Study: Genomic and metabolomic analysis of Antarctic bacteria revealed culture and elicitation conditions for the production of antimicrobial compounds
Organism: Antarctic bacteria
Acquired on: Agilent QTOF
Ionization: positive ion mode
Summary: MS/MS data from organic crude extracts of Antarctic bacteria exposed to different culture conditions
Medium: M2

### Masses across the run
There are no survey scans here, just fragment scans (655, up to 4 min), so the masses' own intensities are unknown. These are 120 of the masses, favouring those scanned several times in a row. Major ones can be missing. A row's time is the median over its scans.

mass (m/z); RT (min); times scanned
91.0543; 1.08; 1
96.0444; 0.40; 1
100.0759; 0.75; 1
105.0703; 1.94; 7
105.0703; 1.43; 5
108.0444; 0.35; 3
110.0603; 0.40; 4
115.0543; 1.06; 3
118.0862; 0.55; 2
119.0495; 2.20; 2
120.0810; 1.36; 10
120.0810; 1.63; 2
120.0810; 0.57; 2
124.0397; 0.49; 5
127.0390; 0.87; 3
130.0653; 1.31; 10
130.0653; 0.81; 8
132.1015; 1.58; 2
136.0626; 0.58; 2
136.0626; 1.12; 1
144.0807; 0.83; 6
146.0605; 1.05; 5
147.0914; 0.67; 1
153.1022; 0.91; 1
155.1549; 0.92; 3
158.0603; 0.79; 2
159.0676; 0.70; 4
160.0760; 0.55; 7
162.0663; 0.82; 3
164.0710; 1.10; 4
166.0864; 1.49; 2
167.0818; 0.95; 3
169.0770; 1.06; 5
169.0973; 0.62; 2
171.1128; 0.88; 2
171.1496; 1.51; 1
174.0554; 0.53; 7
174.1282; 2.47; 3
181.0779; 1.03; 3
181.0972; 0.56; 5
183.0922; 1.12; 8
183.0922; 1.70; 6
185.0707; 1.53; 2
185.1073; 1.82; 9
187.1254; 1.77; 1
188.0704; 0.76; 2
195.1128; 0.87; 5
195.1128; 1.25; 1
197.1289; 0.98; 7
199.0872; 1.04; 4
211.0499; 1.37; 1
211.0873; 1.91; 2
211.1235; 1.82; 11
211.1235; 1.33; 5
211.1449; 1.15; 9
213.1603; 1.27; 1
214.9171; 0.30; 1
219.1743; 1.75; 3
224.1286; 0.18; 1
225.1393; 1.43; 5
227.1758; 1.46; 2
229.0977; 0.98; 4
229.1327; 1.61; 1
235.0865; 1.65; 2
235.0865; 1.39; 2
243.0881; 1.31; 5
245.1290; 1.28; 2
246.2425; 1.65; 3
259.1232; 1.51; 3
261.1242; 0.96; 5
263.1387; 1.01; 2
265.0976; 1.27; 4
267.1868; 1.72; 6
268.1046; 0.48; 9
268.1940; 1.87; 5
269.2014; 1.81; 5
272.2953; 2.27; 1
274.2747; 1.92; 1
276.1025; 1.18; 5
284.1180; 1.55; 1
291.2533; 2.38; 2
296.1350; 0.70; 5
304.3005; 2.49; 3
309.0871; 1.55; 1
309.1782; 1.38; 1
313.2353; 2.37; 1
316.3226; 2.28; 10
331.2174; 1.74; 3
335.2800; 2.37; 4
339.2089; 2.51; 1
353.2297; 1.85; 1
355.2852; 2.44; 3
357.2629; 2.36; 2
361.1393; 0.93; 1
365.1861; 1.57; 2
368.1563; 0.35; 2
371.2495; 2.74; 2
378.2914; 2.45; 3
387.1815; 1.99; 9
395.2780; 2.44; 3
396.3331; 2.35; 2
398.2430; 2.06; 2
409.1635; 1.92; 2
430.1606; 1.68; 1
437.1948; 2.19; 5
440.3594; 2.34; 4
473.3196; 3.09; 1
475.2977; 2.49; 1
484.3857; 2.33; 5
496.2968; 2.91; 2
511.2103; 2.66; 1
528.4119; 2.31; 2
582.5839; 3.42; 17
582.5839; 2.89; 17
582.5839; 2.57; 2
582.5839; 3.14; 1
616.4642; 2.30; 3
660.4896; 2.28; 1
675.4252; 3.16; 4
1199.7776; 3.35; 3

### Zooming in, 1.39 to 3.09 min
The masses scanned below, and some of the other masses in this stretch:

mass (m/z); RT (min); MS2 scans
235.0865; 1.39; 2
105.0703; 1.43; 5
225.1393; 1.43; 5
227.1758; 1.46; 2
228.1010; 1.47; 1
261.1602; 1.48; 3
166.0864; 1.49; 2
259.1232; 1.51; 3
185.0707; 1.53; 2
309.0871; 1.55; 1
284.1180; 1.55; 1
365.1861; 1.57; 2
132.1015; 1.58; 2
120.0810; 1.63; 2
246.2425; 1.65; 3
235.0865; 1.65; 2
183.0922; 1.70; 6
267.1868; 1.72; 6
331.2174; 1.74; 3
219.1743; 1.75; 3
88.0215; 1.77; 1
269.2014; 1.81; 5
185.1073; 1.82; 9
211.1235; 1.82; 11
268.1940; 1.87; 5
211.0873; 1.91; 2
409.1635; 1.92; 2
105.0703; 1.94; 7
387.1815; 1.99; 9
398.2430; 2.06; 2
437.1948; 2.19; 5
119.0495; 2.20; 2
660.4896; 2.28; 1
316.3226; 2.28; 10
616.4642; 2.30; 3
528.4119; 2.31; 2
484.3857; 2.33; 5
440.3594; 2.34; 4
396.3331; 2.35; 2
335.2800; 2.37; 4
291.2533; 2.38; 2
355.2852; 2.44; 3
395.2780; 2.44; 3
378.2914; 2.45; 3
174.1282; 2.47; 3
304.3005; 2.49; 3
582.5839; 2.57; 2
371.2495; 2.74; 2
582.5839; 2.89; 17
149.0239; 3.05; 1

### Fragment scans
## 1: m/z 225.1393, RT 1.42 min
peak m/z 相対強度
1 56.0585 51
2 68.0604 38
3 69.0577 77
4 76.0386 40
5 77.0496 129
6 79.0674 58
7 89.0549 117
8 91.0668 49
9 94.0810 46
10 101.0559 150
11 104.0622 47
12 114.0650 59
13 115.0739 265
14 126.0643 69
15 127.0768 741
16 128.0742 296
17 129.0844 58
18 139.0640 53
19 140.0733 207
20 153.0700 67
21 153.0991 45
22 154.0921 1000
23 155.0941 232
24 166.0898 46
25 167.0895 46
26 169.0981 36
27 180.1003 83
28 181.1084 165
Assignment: Ion formula C15H17N2+; adduct and structure open. A better scan would help confirm this. Much of the strong signal is not assigned to this ion.

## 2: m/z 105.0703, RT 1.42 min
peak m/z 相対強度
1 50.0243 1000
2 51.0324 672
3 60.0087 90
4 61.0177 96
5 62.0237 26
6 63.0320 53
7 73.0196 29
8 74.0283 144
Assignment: Ion formula probably C8H9+. Much of the strong signal is not assigned to this ion.

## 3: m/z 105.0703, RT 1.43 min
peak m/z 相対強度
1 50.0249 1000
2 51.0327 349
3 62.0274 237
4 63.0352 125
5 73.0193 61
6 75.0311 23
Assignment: Ion formula probably C8H9+. Much of the strong signal is not assigned to this ion.

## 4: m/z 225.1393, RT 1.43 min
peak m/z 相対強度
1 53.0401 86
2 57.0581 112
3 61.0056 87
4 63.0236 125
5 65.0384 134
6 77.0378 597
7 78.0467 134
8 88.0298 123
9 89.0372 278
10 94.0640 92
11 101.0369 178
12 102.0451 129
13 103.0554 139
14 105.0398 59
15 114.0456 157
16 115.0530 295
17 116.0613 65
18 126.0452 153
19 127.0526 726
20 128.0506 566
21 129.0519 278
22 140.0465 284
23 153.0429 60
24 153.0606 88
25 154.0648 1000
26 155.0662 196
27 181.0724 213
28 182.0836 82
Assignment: C15H17N2+; most likely C15H16N2 as [M+H]+. No structure assigned.
Peaks: 63.0236 C5H3+ (C10H14N2 lost); 65.0384 C5H5+ (C10H12N2 lost); 77.0378 C6H5+ (C9H12N2 lost); 89.0372 C7H5+ (C8H12N2 lost); 94.0640 C6H8N+ (C9H9N lost); 101.0369 C8H5+ (C7H12N2 lost); 103.0554 C8H7+ (C7H10N2 lost); 115.0530 C9H7+ (C6H10N2 lost); 127.0526 C10H7+ (C5H10N2 lost); 128.0506 C9H6N+ (C6H11N lost); 154.0648 C11H8N+ (C4H9N lost)
Ranked candidates for C15H16N2 [M+H]+: 1-butyl-9H-pyrido[3,4-b]indole, CCCCc1nccc2c1[nH]c1ccccc12 0.23; 1-(2-methylpropyl)-9H-pyrido[3,4-b]indole, CC(C)Cc1nccc2c1[nH]c1ccccc12 0.17; not listed 0.60

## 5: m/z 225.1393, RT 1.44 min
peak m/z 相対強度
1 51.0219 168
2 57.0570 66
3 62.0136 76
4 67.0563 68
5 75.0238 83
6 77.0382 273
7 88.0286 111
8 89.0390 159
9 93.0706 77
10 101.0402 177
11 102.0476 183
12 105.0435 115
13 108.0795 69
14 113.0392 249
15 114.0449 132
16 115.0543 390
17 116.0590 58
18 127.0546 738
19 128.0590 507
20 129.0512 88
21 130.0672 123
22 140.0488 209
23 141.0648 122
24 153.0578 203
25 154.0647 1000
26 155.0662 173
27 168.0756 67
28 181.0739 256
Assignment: C15H17N2+; most likely C15H16N2 as [M+H]+. No structure assigned.
Peaks: 51.0219 C4H3+ (C11H14N2 lost); 77.0382 C6H5+ (C9H12N2 lost); 89.0390 C7H5+ (C8H12N2 lost); 93.0706 C7H9+ (C8H8N2 lost); 105.0435 C6H5N2+ (C9H12 lost); 108.0795 C7H10N+ (C8H7N lost); 113.0392 C9H5+ (C6H12N2 lost); 115.0543 C9H7+ (C6H10N2 lost); 127.0546 C10H7+ (C5H10N2 lost); 140.0488 C10H6N+ (C5H11N lost); 154.0647 C11H8N+ (C4H9N lost); 181.0739 C12H9N2+ (C3H8 lost)
Ranked candidates for C15H16N2 [M+H]+: 1-butyl-9H-pyrido[3,4-b]indole, CCCCc1nccc2c1[nH]c1ccccc12 0.23; 1-(2-methylpropyl)-9H-pyrido[3,4-b]indole, CC(C)Cc1nccc2c1[nH]c1ccccc12 0.17; not listed 0.60

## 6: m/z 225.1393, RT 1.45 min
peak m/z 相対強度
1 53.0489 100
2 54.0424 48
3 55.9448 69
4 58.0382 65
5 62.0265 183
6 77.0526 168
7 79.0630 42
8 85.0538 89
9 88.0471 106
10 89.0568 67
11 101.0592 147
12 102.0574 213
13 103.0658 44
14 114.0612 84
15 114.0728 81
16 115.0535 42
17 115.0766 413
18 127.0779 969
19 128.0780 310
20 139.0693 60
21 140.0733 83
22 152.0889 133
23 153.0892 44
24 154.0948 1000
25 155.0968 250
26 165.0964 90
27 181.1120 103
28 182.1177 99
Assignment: Ion formula C15H17N2+; adduct and structure open. A better scan would help confirm this. Much of the strong signal is not assigned to this ion.

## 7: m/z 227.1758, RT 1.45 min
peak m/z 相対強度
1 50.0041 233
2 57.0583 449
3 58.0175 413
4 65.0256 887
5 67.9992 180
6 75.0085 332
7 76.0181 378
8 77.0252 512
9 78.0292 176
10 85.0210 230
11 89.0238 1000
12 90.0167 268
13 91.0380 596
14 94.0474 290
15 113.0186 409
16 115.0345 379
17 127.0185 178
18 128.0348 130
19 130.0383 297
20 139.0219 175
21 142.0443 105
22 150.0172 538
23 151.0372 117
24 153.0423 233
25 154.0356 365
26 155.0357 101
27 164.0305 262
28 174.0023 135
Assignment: Ion formula probably C12H23N2O2+. A better scan would help confirm this. Much of the strong signal is not assigned to this ion.

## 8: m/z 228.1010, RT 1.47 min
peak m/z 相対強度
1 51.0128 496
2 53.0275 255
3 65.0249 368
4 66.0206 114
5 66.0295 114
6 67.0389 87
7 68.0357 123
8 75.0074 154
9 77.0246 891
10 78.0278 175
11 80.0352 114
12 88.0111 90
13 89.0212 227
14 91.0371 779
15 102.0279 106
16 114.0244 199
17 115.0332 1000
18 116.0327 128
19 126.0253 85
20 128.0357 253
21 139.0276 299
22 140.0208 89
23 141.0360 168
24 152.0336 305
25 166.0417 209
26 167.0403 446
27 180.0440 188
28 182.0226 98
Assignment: Fragments with one fitting formula: 91.0371 C3H7O3+. No confident formula. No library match.

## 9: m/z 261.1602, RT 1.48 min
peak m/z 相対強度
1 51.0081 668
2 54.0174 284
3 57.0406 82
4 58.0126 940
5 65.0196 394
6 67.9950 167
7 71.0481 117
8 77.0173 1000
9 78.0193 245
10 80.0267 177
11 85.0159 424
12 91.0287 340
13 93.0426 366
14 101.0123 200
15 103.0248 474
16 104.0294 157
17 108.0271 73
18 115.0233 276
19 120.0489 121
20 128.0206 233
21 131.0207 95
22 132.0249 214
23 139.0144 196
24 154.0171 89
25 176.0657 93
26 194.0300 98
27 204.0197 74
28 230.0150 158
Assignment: Ion formula probably C15H21N2O2+. A better scan would help confirm this. Much of the strong signal is not assigned to this ion.

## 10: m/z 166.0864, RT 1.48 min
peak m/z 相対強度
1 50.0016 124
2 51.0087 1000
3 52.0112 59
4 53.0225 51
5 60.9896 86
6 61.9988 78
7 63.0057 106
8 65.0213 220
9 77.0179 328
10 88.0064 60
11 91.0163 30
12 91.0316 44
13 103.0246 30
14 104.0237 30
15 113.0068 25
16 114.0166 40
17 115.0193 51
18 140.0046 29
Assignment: C9H12NO2+; most likely C9H11NO2 as [M+H]+. No structure assigned.
Peaks: 50.0016 C3N+ (C6H12O2 lost)
Ranked candidates for C9H11NO2 [M+H]+: 4-(Dimethylamino)benzoic acid, CN(C)c1ccc(C(=O)O)cc1 0.17; Phenylalanine, NC(Cc1ccccc1)C(=O)O 0.11; Methyl 2-(methylamino)benzoate, CNc1ccccc1C(=O)OC 0.03; not listed 0.69

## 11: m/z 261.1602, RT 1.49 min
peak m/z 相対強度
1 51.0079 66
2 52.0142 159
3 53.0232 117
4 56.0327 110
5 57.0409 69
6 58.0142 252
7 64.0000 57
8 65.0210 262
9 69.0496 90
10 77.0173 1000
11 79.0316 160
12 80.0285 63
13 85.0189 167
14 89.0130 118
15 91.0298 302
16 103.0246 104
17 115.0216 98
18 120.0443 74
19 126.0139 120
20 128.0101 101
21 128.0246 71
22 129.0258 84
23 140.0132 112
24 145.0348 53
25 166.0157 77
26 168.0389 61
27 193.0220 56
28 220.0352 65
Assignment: Ion formula probably C15H21N2O2+. A better scan would help confirm this. Much of the strong signal is not assigned to this ion.

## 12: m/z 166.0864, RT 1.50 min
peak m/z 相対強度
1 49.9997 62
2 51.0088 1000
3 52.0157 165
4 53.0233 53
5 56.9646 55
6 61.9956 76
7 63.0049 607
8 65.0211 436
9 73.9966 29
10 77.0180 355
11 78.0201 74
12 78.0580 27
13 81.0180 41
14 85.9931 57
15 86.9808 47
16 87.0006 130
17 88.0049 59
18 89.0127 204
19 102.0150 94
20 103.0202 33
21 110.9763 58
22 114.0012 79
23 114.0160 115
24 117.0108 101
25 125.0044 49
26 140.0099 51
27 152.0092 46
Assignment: C9H12NO2+; most likely C9H11NO2 as [M+H]+. No structure assigned. Much of the strong signal is not assigned to this ion.

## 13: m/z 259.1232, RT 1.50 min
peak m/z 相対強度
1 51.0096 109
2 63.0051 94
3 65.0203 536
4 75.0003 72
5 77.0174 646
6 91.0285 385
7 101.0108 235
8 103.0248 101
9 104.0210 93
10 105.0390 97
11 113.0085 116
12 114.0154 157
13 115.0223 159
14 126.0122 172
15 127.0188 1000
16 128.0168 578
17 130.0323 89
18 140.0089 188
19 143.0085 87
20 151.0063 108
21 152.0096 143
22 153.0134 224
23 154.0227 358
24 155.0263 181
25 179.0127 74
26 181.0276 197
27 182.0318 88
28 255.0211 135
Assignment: Ion formula C18H15N2+; adduct and structure open. A better scan would help confirm this. Much of the strong signal is not assigned to this ion.

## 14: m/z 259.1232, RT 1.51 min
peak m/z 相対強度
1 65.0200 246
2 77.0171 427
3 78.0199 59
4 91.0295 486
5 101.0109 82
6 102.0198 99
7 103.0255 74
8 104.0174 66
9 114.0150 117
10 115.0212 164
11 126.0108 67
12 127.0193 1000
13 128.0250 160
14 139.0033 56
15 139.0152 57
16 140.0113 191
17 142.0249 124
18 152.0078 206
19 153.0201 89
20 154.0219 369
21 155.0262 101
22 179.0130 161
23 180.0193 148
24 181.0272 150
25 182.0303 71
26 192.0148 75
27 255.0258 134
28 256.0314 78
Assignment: Ion formula C18H15N2+; adduct and structure open. A better scan would help confirm this. Much of the strong signal is not assigned to this ion.

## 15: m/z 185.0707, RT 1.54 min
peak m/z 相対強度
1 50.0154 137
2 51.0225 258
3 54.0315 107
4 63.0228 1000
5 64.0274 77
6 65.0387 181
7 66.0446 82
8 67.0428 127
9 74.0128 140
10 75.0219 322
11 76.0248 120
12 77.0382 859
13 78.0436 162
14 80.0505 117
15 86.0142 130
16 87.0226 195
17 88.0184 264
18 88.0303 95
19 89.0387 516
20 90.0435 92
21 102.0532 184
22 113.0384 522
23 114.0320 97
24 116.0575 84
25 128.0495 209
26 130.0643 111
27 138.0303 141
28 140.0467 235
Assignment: C11H9N2O+; most likely C11H8N2O as [M+H]+. No structure assigned.
Peaks: 51.0225 C4H3+ (C7H6N2O lost); 63.0228 C5H3+ (C6H6N2O lost); 65.0387 C5H5+ (C6H4N2O lost); 77.0382 C6H5+ (C5H4N2O lost); 80.0505 C5H6N+ (C6H3NO lost); 89.0387 C7H5+ (C4H4N2O lost); 113.0384 C9H5+ (C2H4N2O lost); 128.0495 C9H6N+ (C2H3NO lost); 130.0643 C9H8N+ (C2HNO lost)

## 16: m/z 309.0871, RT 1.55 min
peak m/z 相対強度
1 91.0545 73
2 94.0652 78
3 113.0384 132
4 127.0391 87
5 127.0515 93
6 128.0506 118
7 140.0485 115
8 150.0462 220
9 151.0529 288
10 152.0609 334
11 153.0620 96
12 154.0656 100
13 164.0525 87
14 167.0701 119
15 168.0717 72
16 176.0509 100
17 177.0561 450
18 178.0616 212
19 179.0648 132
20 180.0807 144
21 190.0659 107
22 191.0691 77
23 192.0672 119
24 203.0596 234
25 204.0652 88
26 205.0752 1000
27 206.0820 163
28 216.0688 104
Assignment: C17H13N2O4+; most likely C17H12N2O4 as [M+H]+. No structure assigned.
Peaks: 91.0545 C7H7+; 113.0384 C9H5+ (C8H8N2O4 lost); 127.0391 C6H7O3+ (C11H6N2O lost); 128.0506 C9H6N+ (C8H7NO4 lost); 140.0485 C10H6N+ (C7H7NO4 lost); 151.0529 C12H7+ (C5H6N2O4 lost); 180.0807 C13H10N+ (C4H3NO4 lost); 190.0659 C14H8N+ (C3H5NO4 lost); 205.0752 C14H9N2+ (C3H4O4 lost)
Ranked candidates for C17H12N2O4 [M+H]+: Flazin, O=C(O)c1cc2c([nH]c3ccccc32)c(-c2ccc(CO)o2)n1 0.36; O=C(O)C(=Cc1c[nH]c2ncccc12)c1ccc2c(c1)OCO2 0.04; not listed 0.60

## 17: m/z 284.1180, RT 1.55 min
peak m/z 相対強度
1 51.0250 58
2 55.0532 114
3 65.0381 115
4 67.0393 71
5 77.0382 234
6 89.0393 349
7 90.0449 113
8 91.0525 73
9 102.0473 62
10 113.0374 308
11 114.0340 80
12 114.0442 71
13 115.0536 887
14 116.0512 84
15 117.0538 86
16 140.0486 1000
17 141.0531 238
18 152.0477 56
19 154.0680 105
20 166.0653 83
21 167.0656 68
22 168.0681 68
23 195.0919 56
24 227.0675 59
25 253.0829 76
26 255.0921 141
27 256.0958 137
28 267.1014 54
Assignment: C19H14N3+; most likely C19H13N3 as [M+H]+. No structure assigned.
Peaks: 65.0381 C5H5+; 77.0382 C6H5+; 89.0393 C7H5+ (C12H9N3 lost); 91.0525 C7H7+ (C12H7N3 lost); 113.0374 C9H5+ (C10H9N3 lost); 115.0536 C9H7+ (C10H7N3 lost); 140.0486 C10H6N+ (C9H8N2 lost); 152.0477 C11H6N+ (C8H8N2 lost); 166.0653 C12H8N+ (C7H6N2 lost); 195.0919 C13H11N2+ (C6H3N lost); 255.0921 C18H11N2+ (CH3N lost)
Ranked candidates for C19H13N3 [M+H]+: Eudistomin U, c1ccc2c(-c3nccc4c3[nH]c3ccccc34)c[nH]c2c1 0.11; Marinoquinoline E, c1ccc2c(c1)nc(-c1c[nH]c3ccccc13)c1[nH]ccc12 0.10; not listed 0.79

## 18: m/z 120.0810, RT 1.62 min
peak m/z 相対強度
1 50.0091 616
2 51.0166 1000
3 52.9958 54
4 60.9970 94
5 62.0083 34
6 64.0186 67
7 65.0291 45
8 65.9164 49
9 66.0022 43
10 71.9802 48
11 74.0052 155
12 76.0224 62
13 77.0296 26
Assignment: Ion formula probably C8H10N+. Much of the strong signal is not assigned to this ion.

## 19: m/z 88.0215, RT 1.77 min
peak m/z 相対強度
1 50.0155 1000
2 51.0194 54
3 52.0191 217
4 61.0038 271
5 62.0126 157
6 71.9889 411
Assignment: Ion formula probably C3H6NS+. A better scan would help confirm this. Much of the strong signal is not assigned to this ion.

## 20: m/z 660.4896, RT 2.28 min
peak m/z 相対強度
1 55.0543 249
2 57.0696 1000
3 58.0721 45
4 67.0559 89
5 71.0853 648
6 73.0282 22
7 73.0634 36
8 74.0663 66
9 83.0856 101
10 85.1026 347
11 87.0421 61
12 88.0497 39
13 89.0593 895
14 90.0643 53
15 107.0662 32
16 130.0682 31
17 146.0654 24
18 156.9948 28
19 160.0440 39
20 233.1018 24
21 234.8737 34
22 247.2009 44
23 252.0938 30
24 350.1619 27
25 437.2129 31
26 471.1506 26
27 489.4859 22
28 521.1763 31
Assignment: C32H70NO12+; most likely C32H66O12 as [M+NH4]+. No structure assigned.
Peaks: 55.0543 C4H7+; 57.0696 C4H9+; 71.0853 C5H11+; 83.0856 C6H11+; 89.0593 C4H9O2+
Ranked candidates for C32H66O12 [M+NH4]+: CCCCCCCCCCOCCOCCOCCOCCOCCOCCOCCOCCOCCOCCOCCO 0.49; CC(C)CCCCCCCOCCOCCOCCOCCOCCOCCOCCOCCOCCOCCOCCO 0.04; not listed 0.47

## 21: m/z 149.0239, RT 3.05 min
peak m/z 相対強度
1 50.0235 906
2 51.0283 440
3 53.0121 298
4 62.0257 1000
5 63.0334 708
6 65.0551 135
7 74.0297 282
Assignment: Ion formula probably C8H5O3+. Much of the strong signal is not assigned to this ion.

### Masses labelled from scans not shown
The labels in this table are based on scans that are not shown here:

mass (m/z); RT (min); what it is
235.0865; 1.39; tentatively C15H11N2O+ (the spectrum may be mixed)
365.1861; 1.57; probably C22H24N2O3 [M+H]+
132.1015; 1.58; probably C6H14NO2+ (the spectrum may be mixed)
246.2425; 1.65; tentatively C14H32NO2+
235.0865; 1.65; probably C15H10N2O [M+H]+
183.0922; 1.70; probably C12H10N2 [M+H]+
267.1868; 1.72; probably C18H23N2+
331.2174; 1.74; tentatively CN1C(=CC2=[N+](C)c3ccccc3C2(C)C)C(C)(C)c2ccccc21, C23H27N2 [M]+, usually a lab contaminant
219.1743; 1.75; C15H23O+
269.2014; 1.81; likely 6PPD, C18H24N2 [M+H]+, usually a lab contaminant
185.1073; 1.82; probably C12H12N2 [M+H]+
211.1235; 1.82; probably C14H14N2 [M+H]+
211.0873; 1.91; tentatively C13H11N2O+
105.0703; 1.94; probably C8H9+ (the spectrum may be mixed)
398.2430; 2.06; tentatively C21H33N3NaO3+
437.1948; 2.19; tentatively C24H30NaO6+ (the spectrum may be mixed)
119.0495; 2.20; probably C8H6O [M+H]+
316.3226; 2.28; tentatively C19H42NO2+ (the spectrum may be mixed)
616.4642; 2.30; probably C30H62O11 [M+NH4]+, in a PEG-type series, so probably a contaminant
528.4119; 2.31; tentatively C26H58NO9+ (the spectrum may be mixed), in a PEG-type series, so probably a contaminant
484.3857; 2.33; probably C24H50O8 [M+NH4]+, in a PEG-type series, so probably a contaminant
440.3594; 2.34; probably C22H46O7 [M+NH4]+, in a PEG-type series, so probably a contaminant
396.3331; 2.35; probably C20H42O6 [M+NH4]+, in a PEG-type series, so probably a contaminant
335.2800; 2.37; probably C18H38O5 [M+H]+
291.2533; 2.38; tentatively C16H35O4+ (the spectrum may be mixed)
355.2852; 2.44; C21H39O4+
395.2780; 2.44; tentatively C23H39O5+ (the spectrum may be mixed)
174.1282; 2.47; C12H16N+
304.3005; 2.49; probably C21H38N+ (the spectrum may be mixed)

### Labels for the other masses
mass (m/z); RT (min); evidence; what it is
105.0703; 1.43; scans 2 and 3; tentatively C8H9+ (the spectrum may be mixed)
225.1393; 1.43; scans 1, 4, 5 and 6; probably C15H16N2 [M+H]+
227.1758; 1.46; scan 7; tentatively C12H23N2O2+ (the spectrum may be mixed)
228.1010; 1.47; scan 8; unlabelled
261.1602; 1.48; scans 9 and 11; tentatively C15H21N2O2+ (the spectrum may be mixed)
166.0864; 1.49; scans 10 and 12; probably C9H11NO2 [M+H]+
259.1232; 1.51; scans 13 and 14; probably C18H15N2+ (the spectrum may be mixed)
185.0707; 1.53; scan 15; probably C11H8N2O [M+H]+
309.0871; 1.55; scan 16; probably C17H12N2O4 [M+H]+
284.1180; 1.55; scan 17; probably C19H13N3 [M+H]+
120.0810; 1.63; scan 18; tentatively C8H10N+ (the spectrum may be mixed)
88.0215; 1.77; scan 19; tentatively C3H6NS+ (the spectrum may be mixed)
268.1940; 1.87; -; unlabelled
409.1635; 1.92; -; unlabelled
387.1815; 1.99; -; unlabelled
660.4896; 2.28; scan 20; probably C32H66O12 [M+NH4]+, in a PEG-type series, so probably a contaminant
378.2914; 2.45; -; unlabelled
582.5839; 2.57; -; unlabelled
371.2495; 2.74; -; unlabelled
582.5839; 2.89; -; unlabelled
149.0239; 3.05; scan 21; tentatively C8H5O3+ (the spectrum may be mixed)